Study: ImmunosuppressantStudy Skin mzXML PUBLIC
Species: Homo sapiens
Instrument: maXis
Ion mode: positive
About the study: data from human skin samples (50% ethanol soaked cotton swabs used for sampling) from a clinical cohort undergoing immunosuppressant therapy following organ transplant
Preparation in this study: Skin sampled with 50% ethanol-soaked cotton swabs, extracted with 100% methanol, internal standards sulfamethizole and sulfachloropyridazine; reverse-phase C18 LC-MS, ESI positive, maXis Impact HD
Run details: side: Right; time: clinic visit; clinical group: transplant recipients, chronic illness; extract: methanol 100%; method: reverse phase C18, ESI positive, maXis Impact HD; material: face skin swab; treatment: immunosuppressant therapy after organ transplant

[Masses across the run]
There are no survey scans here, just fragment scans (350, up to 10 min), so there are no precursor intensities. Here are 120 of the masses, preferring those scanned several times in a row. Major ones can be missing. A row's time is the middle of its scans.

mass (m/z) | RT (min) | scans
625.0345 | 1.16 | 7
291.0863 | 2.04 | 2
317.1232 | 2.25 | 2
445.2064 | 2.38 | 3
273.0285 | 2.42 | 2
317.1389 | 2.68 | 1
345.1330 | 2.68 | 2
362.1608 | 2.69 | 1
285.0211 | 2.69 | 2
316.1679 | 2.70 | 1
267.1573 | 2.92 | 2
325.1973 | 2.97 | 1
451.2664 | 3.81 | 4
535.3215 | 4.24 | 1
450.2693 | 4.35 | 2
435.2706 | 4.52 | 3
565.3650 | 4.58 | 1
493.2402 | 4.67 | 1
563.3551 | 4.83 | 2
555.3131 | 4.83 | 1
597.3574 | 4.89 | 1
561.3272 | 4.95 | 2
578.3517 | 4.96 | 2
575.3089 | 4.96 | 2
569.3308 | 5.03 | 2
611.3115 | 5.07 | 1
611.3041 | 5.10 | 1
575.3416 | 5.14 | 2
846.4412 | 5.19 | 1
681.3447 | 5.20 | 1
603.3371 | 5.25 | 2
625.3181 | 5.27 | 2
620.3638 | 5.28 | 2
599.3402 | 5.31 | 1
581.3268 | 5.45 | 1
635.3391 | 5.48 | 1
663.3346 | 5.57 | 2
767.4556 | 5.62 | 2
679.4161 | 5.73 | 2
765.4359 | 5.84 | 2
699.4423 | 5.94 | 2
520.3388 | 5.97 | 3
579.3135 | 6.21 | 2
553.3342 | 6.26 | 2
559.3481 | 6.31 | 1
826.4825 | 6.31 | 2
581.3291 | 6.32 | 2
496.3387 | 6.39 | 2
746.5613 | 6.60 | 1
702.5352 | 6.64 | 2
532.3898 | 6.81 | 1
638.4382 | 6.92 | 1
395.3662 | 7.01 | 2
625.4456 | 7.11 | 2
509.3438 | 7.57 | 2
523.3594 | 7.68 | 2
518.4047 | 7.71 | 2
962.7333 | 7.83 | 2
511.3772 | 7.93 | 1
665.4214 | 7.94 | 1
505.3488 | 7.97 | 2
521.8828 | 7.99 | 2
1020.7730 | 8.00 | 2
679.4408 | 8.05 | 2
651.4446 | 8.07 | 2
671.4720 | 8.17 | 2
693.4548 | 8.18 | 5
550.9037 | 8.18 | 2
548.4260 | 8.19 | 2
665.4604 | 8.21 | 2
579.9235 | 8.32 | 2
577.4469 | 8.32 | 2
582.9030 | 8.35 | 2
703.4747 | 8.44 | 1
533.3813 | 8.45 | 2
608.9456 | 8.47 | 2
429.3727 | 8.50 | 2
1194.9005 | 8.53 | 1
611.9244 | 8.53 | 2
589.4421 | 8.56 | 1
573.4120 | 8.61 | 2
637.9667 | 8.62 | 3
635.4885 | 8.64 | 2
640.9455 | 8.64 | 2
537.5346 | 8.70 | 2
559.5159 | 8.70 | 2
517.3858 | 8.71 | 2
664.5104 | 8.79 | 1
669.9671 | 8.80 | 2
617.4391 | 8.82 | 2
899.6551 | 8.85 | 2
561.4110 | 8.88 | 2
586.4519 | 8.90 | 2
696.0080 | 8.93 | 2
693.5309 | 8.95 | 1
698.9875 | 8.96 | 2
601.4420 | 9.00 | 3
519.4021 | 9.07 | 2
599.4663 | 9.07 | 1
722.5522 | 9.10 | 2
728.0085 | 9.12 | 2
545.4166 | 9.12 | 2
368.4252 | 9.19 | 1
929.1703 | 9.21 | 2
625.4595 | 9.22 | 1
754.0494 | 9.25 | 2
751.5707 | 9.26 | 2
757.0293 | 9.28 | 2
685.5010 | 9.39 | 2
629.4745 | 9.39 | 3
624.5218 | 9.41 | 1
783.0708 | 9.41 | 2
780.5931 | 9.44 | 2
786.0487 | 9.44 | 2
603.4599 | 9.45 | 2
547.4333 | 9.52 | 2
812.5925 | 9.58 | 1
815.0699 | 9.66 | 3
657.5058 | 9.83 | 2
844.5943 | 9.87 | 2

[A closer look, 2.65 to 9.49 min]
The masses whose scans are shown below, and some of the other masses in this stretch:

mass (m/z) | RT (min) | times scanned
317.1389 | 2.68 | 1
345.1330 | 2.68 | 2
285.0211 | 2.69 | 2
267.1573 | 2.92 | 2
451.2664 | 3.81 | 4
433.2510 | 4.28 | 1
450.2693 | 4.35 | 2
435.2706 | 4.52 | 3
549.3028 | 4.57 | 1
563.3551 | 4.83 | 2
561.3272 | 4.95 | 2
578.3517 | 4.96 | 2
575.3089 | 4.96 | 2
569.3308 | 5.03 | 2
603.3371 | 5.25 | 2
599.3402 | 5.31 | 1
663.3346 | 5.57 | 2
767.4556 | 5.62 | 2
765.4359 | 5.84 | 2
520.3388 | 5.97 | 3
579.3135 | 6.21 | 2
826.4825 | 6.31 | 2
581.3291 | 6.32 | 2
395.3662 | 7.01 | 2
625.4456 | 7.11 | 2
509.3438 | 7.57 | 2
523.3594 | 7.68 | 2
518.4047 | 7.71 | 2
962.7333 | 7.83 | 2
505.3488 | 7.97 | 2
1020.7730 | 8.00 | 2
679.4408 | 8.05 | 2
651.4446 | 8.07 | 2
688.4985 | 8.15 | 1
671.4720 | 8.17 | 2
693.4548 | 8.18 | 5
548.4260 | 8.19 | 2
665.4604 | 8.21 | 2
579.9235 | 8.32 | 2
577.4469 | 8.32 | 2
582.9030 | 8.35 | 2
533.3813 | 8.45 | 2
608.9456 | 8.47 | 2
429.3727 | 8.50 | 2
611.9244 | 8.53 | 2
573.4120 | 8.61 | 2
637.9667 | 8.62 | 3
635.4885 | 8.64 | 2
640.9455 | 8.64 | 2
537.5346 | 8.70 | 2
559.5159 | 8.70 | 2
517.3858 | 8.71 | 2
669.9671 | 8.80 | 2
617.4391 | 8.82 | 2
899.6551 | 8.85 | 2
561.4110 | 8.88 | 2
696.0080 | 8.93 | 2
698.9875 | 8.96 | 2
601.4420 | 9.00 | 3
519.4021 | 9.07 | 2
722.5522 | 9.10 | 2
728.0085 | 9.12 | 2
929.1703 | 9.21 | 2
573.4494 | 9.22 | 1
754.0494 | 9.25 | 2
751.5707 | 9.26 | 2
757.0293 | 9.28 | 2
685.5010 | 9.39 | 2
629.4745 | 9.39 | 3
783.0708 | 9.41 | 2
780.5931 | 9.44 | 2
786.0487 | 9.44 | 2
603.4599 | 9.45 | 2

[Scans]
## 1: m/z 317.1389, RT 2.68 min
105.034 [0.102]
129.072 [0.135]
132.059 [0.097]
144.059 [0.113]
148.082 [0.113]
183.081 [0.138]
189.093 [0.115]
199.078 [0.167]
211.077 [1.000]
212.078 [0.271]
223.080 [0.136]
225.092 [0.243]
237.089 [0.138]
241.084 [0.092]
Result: Likely formula C18H20O5 ([M+H]+, ion C18H21O5+).
Fragment ions:
- m/z 105.034 C7H5O+
- m/z 183.081 C13H11O+ (C5H10O4 lost)
- m/z 211.077 C14H11O2+ (C4H10O3 lost)
- m/z 225.092 C15H13O2+ (C3H8O3 lost)

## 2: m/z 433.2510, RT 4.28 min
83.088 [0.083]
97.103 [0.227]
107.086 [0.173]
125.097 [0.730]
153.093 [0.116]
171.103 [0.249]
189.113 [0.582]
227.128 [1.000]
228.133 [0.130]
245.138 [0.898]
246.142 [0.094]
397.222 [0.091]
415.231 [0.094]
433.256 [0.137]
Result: Likely magnesium adduct ion: MgC18H39N3O5S+.

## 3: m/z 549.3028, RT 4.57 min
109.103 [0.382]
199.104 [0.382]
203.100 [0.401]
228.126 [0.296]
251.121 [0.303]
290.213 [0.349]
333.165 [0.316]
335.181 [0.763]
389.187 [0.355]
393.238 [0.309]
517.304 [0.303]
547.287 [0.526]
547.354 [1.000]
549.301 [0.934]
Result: Formula: undetermined. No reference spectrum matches.

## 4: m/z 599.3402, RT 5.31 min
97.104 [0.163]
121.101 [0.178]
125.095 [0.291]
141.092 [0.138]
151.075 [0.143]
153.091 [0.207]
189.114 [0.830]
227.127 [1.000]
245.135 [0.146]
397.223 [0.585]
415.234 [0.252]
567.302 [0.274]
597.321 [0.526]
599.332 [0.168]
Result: By mass alone: 141.092 C8H13O2+, 121.101 C9H13+. Formula: undetermined. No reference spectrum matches.

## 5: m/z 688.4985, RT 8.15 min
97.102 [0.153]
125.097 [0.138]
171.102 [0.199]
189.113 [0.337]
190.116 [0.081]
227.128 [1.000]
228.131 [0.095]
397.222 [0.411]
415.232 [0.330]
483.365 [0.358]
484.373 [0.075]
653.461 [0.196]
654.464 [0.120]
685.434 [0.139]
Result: Best ion formula, uncertain: C37H70NO10+.
Fragment ions:
- m/z 97.102 C7H13+
- m/z 125.097 C8H13O+
- m/z 171.102 C9H15O3+
- m/z 189.113 C9H17O4+
- m/z 227.128 C12H19O4+
- m/z 415.232 C21H35O8+
- m/z 483.365 C28H51O6+
- m/z 653.461 C37H65O9+ (H2O + NH3 lost)

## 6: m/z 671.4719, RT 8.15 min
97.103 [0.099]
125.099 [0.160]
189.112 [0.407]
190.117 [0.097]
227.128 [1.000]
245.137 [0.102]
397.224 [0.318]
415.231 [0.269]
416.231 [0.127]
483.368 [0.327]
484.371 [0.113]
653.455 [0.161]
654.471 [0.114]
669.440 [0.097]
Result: Best ion formula, uncertain: C37H67O10+.
Fragment ions:
- m/z 189.112 C9H17O4+
- m/z 227.128 C12H19O4+
- m/z 245.137 C12H21O5+
- m/z 397.224 C21H33O7+
- m/z 415.231 C21H35O8+
- m/z 483.368 C28H51O6+ (C9H16O4 lost)
- m/z 654.471 C37H66O9+•

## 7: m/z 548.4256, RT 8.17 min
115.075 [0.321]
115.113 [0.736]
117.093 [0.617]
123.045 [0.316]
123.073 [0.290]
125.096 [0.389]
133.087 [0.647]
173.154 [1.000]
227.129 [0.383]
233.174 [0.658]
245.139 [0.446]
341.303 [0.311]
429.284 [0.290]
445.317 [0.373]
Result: By mass alone: 133.087 C6H13O3+, 123.045 C7H7O2+. Often a marker: 133.087 (polyethylene glycol unit); isomers are possible. Formula: undetermined. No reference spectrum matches.

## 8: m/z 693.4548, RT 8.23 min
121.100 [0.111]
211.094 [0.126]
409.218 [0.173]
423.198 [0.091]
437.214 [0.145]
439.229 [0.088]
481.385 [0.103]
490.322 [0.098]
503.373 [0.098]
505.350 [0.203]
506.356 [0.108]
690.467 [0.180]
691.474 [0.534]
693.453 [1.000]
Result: Best ion formula, uncertain: C37H66NaO10+. This scan alone may not settle the call.

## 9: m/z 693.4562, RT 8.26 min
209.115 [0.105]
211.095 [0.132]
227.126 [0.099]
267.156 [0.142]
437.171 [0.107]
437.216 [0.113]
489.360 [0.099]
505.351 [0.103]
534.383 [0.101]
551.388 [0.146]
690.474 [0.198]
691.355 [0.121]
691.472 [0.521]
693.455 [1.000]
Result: Best ion formula, uncertain: C37H66NaO10+. This scan alone may not settle the call.

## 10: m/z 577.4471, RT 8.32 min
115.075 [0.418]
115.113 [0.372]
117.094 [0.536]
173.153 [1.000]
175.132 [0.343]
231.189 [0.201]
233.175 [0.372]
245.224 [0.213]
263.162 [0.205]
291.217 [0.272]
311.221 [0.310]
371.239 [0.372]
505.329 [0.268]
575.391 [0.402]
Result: Best ion formula, uncertain: C35H61O6+.

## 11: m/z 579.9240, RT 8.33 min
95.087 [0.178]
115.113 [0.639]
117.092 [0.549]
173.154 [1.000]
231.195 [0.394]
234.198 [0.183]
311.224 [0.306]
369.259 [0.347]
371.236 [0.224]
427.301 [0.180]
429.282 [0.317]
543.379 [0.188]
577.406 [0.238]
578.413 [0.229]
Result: By mass alone: 173.154 C10H21O2+, 117.092 C6H13O2+. Formula: undetermined. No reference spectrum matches.

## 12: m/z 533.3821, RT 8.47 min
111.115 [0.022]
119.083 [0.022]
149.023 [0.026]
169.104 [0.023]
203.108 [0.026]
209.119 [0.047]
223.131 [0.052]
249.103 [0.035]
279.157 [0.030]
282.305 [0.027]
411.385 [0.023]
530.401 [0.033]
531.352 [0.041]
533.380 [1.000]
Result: Best ion formula, uncertain: C30H54NaO6+. Another ion of the same compound would help confirm this.

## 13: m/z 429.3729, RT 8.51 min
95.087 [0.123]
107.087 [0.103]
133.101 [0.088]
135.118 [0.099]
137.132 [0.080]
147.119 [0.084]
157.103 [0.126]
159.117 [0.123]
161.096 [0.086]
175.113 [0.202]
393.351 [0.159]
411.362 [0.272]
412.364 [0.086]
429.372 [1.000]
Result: Tentatively CCC(CCC(C)C1CCC2C3C(=O)C=C4CC(O)CCC4(C)C3CCC12C)C(C)C or a related isomer (C29H48O2, [M+H]+). Class: Steroids and steroid derivatives.
Fragment ions:
- m/z 133.101 C10H13+
- m/z 137.132 C10H17+
- m/z 159.117 C12H15+
- m/z 161.096 C11H13O+
- m/z 175.113 C12H15O+
- m/z 393.351 C29H45+ (2 H2O lost)
- m/z 411.362 C29H47O+ (H2O lost)
- m/z 429.372 C29H49O2+ precursor
Candidates for C29H48O2 [M+H]+, with the chance of each:
- CCC(CCC(C)C1CCC2C3C(=O)C=C4CC(O)CCC4(C)C3CCC12C)C(C)C, p=24%
- 6alpha-hydroxystigmast-4-en-3-one, CCC(CCC(C)C1CCC2C3CC(O)C4=CC(=O)CCC4(C)C3CCC12C)C(C)C, p=10%
- CCC(CCC(C)C1CCC2C3C(C=O)=C4CC(O)CCC4(C)C3CCC12C)C(C)C, p=5%
- other, p=61%

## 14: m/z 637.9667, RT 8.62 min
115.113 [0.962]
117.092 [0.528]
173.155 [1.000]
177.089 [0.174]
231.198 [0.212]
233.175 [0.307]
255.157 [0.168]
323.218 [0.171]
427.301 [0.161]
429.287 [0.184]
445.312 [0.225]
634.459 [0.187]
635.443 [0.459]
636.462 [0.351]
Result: By mass alone: 117.092 C6H13O2+. Formula: undetermined. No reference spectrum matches.

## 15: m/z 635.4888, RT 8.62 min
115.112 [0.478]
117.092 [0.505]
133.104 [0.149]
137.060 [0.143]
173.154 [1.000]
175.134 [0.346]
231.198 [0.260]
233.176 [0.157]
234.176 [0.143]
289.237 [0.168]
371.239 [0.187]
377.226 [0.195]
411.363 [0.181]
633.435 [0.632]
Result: Best ion formula, uncertain: C38H67O7+. This scan alone may not settle the call.

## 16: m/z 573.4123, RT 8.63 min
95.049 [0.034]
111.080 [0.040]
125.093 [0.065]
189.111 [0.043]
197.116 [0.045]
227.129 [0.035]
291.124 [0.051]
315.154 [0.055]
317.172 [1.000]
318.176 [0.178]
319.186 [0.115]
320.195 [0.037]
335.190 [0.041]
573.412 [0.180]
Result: Likely formula C33H58O6 ([M+Na]+, ion C33H58NaO6+). This scan alone may not settle the call.
Fragment ions:
- m/z 125.093 C6H14NaO+
- m/z 197.116 C11H17O3+
- m/z 317.172 C17H26NaO4+
- m/z 573.412 C33H58NaO6+ precursor

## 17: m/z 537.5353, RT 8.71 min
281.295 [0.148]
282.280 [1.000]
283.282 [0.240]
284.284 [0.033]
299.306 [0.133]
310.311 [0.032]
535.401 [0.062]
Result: Tentatively N-[2-(hexadecanoylamino)ethyl]hexadecanamide, CCCCCCCCCCCCCCCC(=O)NCCNC(=O)CCCCCCCCCCCCCCC or a related isomer (C34H68N2O2, [M+H]+). Class: Fatty Acyls.
Fragment ions:
- m/z 281.295 C18H37N2+
- m/z 282.280 C18H36NO+
- m/z 299.306 C18H39N2O+

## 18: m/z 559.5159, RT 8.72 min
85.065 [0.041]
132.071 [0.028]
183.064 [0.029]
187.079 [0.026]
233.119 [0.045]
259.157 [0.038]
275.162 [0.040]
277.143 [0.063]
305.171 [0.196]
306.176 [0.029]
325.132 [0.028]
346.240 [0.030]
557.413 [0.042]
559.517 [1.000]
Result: Comes out with scan 17, and together they fit one molecule, C34H68N2O2, as [M+H]+ there and [M+Na]+ here. The ion is then C34H68N2NaO2+.

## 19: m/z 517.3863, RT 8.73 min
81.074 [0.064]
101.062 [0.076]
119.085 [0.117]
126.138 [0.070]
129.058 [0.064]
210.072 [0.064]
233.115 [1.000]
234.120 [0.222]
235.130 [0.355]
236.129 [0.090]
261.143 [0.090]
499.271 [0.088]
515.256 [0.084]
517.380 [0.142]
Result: Likely formula C30H54O5 ([M+Na]+, ion C30H54NaO5+). This scan alone may not settle the call.
Fragment ions:
- m/z 119.085 C9H11+
- m/z 233.115 C12H18NaO3+
- m/z 235.130 C12H20NaO3+
- m/z 517.380 C30H54NaO5+ precursor

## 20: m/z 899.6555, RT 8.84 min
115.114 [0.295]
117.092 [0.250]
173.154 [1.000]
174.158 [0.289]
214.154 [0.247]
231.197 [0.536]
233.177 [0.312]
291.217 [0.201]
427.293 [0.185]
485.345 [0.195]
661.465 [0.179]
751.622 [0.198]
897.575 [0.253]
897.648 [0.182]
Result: By mass alone: 117.092 C6H13O2+. Formula: undetermined. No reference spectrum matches.

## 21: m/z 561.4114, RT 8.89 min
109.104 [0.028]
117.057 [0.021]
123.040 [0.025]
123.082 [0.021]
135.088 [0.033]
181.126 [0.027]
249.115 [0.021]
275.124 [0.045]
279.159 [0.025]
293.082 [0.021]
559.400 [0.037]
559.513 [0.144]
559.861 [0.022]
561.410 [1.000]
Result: Best ion formula, uncertain: C32H58NaO6+. Another ion of the same compound would help confirm this.

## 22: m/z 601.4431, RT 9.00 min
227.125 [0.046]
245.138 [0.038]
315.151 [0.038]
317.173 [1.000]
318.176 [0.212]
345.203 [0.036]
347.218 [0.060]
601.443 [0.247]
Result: Best ion formula, uncertain: C37H61O6+. This scan alone may not settle the call.

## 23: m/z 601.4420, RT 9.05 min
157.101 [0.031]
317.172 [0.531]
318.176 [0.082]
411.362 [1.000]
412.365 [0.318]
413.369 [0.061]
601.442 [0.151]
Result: Best ion formula, uncertain: C37H61O6+. This scan alone may not settle the call.
Fragment ions:
- m/z 411.362 C29H47O+ (C8H14O5 lost)
- m/z 601.442 C37H61O6+ precursor

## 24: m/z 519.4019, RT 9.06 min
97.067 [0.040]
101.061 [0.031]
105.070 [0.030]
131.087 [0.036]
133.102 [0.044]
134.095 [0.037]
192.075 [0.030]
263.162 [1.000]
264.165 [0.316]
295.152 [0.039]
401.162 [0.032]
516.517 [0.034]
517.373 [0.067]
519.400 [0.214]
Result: Likely formula C30H56O5 ([M+Na]+, ion C30H56NaO5+). Class: Fatty Acyls. This scan alone may not settle the call.
Fragment ions:
- m/z 133.102 C10H13+
- m/z 263.162 C14H24NaO3+
- m/z 519.400 C30H56NaO5+ precursor

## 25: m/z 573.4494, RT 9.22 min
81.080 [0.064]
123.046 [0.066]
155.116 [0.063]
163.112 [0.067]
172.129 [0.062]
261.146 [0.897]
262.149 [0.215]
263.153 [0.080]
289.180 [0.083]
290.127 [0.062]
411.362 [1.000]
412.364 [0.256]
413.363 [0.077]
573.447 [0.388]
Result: Best ion formula, uncertain: C36H61O5+. This scan alone may not settle the call.

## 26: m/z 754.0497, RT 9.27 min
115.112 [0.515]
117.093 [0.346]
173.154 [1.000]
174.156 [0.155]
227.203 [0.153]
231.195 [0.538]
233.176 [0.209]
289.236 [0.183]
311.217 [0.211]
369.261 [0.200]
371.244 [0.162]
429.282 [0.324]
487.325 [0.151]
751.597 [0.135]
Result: By mass alone: 173.154 C10H21O2+, 115.112 C7H15O+. Formula: undetermined. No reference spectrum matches.

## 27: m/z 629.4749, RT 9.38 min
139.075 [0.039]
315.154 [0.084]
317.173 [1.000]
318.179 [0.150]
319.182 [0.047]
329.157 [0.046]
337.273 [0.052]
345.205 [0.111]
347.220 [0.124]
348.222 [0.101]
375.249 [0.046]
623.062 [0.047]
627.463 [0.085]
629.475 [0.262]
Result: Likely formula C37H66O6 ([M+Na]+, ion C37H66NaO6+). Another ion of the same compound would help confirm this.
Fragment ions:
- m/z 375.249 C21H36NaO4+
- m/z 629.475 C37H66NaO6+ precursor

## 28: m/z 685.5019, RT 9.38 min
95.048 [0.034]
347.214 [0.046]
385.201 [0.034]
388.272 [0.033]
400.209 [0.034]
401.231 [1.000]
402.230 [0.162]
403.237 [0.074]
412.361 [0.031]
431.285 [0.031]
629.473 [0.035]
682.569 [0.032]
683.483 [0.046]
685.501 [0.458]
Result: Best ion formula, uncertain: C40H70NaO7+.
Fragment ions:
- m/z 401.231 C22H34NaO5+
- m/z 685.501 C40H70NaO7+ precursor

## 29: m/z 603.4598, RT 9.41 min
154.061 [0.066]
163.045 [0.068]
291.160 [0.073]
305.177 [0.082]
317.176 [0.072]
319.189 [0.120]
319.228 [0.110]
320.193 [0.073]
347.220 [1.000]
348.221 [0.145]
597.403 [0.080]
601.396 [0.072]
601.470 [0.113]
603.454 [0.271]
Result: Best ion formula, uncertain: C37H63O6+. This scan alone may not settle the call.
Fragment ions:
- m/z 291.160 C17H23O4+
- m/z 317.176 C19H25O4+
- m/z 319.189 C19H27O4+
- m/z 319.228 C20H31O3+
- m/z 347.220 C21H31O4+

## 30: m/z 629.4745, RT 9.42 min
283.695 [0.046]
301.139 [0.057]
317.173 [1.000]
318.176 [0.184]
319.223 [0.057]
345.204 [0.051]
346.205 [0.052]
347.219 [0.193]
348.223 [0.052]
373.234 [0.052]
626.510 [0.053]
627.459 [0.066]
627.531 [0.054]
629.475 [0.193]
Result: Best ion formula, uncertain: C37H66NaO6+. Another ion of the same compound would help confirm this.
Fragment ions:
- m/z 319.223 C18H32NaO3+
- m/z 345.204 C19H30NaO4+
- m/z 347.219 C19H32NaO4+
- m/z 373.234 C21H34NaO4+
- m/z 629.475 C37H66NaO6+ precursor

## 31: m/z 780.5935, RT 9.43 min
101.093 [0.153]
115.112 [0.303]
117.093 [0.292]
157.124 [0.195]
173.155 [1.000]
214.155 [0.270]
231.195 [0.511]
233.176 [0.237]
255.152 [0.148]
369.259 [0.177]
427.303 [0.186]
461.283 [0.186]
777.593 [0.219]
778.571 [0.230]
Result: By mass alone: 115.112 C7H15O+. Formula: undetermined. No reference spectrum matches.

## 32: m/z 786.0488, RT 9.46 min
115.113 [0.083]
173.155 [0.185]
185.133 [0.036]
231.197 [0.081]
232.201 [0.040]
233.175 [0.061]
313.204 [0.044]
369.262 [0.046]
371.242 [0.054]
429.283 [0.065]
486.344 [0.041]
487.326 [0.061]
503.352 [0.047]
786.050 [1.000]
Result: By mass alone: 173.155 C10H21O2+, 115.113 C7H15O+. Formula: undetermined. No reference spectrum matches.

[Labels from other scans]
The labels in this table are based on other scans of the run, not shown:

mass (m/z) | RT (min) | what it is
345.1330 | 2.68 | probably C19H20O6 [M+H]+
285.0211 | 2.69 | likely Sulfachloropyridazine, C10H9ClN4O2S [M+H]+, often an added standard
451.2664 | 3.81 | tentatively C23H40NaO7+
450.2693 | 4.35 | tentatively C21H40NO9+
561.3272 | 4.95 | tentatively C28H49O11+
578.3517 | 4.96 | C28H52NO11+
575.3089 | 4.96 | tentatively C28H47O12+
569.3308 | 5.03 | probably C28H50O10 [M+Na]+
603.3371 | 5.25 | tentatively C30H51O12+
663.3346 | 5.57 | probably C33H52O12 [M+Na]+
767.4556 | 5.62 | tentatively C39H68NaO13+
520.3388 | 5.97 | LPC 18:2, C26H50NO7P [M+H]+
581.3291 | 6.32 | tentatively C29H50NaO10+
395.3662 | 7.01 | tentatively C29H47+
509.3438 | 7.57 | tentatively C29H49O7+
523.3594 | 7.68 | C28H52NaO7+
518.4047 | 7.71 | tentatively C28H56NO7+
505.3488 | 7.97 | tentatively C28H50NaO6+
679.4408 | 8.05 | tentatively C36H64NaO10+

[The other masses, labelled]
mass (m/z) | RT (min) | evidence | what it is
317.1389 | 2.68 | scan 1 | probably C18H20O5 [M+H]+
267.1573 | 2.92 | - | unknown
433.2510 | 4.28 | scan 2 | probably a magnesium adduct ion
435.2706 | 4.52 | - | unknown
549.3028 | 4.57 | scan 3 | unknown
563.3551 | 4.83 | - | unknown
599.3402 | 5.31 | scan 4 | unknown
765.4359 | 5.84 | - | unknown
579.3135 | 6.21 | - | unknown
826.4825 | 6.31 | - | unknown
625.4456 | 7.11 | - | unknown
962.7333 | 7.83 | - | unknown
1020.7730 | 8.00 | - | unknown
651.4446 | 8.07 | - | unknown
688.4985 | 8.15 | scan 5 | tentatively C37H70NO10+
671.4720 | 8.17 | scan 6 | tentatively C37H67O10+
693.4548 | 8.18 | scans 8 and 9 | tentatively C37H66NaO10+
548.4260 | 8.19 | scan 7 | unknown
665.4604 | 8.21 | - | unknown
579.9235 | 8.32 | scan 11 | unknown
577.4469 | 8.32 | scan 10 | tentatively C35H61O6+
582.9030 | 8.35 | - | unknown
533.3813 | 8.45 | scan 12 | tentatively C30H54NaO6+
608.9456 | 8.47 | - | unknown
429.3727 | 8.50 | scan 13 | tentatively CCC(CCC(C)C1CCC2C3C(=O)C=C4CC(O)CCC4(C)C3CCC12C)C(C)C or an isomer, C29H48O2 [M+H]+
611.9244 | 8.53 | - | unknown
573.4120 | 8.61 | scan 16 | probably C33H58O6 [M+Na]+
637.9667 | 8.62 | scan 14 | unknown
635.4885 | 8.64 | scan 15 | tentatively C38H67O7+
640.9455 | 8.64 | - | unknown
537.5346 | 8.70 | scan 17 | tentatively N-[2-(hexadecanoylamino)ethyl]hexadecanamide or an isomer, C34H68N2O2 [M+H]+, usually a lab contaminant
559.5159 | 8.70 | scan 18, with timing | probably [M+Na]+ of the molecule that gives 537.5346 (tentatively N-[2-(hexadecanoylamino)ethyl]hexadecanamide or an isomer), usually a lab contaminant
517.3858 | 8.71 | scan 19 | probably C30H54O5 [M+Na]+
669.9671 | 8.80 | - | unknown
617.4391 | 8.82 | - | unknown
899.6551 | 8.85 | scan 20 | unknown
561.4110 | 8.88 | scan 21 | tentatively C32H58NaO6+
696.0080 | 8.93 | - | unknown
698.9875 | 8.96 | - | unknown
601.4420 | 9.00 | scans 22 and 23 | tentatively C37H61O6+
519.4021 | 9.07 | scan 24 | probably C30H56O5 [M+Na]+
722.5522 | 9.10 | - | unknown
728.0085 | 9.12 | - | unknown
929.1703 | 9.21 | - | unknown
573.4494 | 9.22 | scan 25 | tentatively C36H61O5+
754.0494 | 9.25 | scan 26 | unknown
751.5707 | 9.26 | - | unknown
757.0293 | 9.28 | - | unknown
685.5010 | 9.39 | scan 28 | tentatively C40H70NaO7+
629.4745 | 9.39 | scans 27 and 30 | probably C37H66O6 [M+Na]+
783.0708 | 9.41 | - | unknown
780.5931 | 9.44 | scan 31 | unknown
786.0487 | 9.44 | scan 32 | unknown
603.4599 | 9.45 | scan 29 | tentatively C37H63O6+

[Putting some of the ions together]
- At 8.70 min, 2 masses probably come from one molecule, tentatively N-[2-(hexadecanoylamino)ethyl]hexadecanamide or an isomer (C34H68N2O2), usually a lab contaminant: 537.5346 [M+H]+ and 559.5159 [M+Na]+.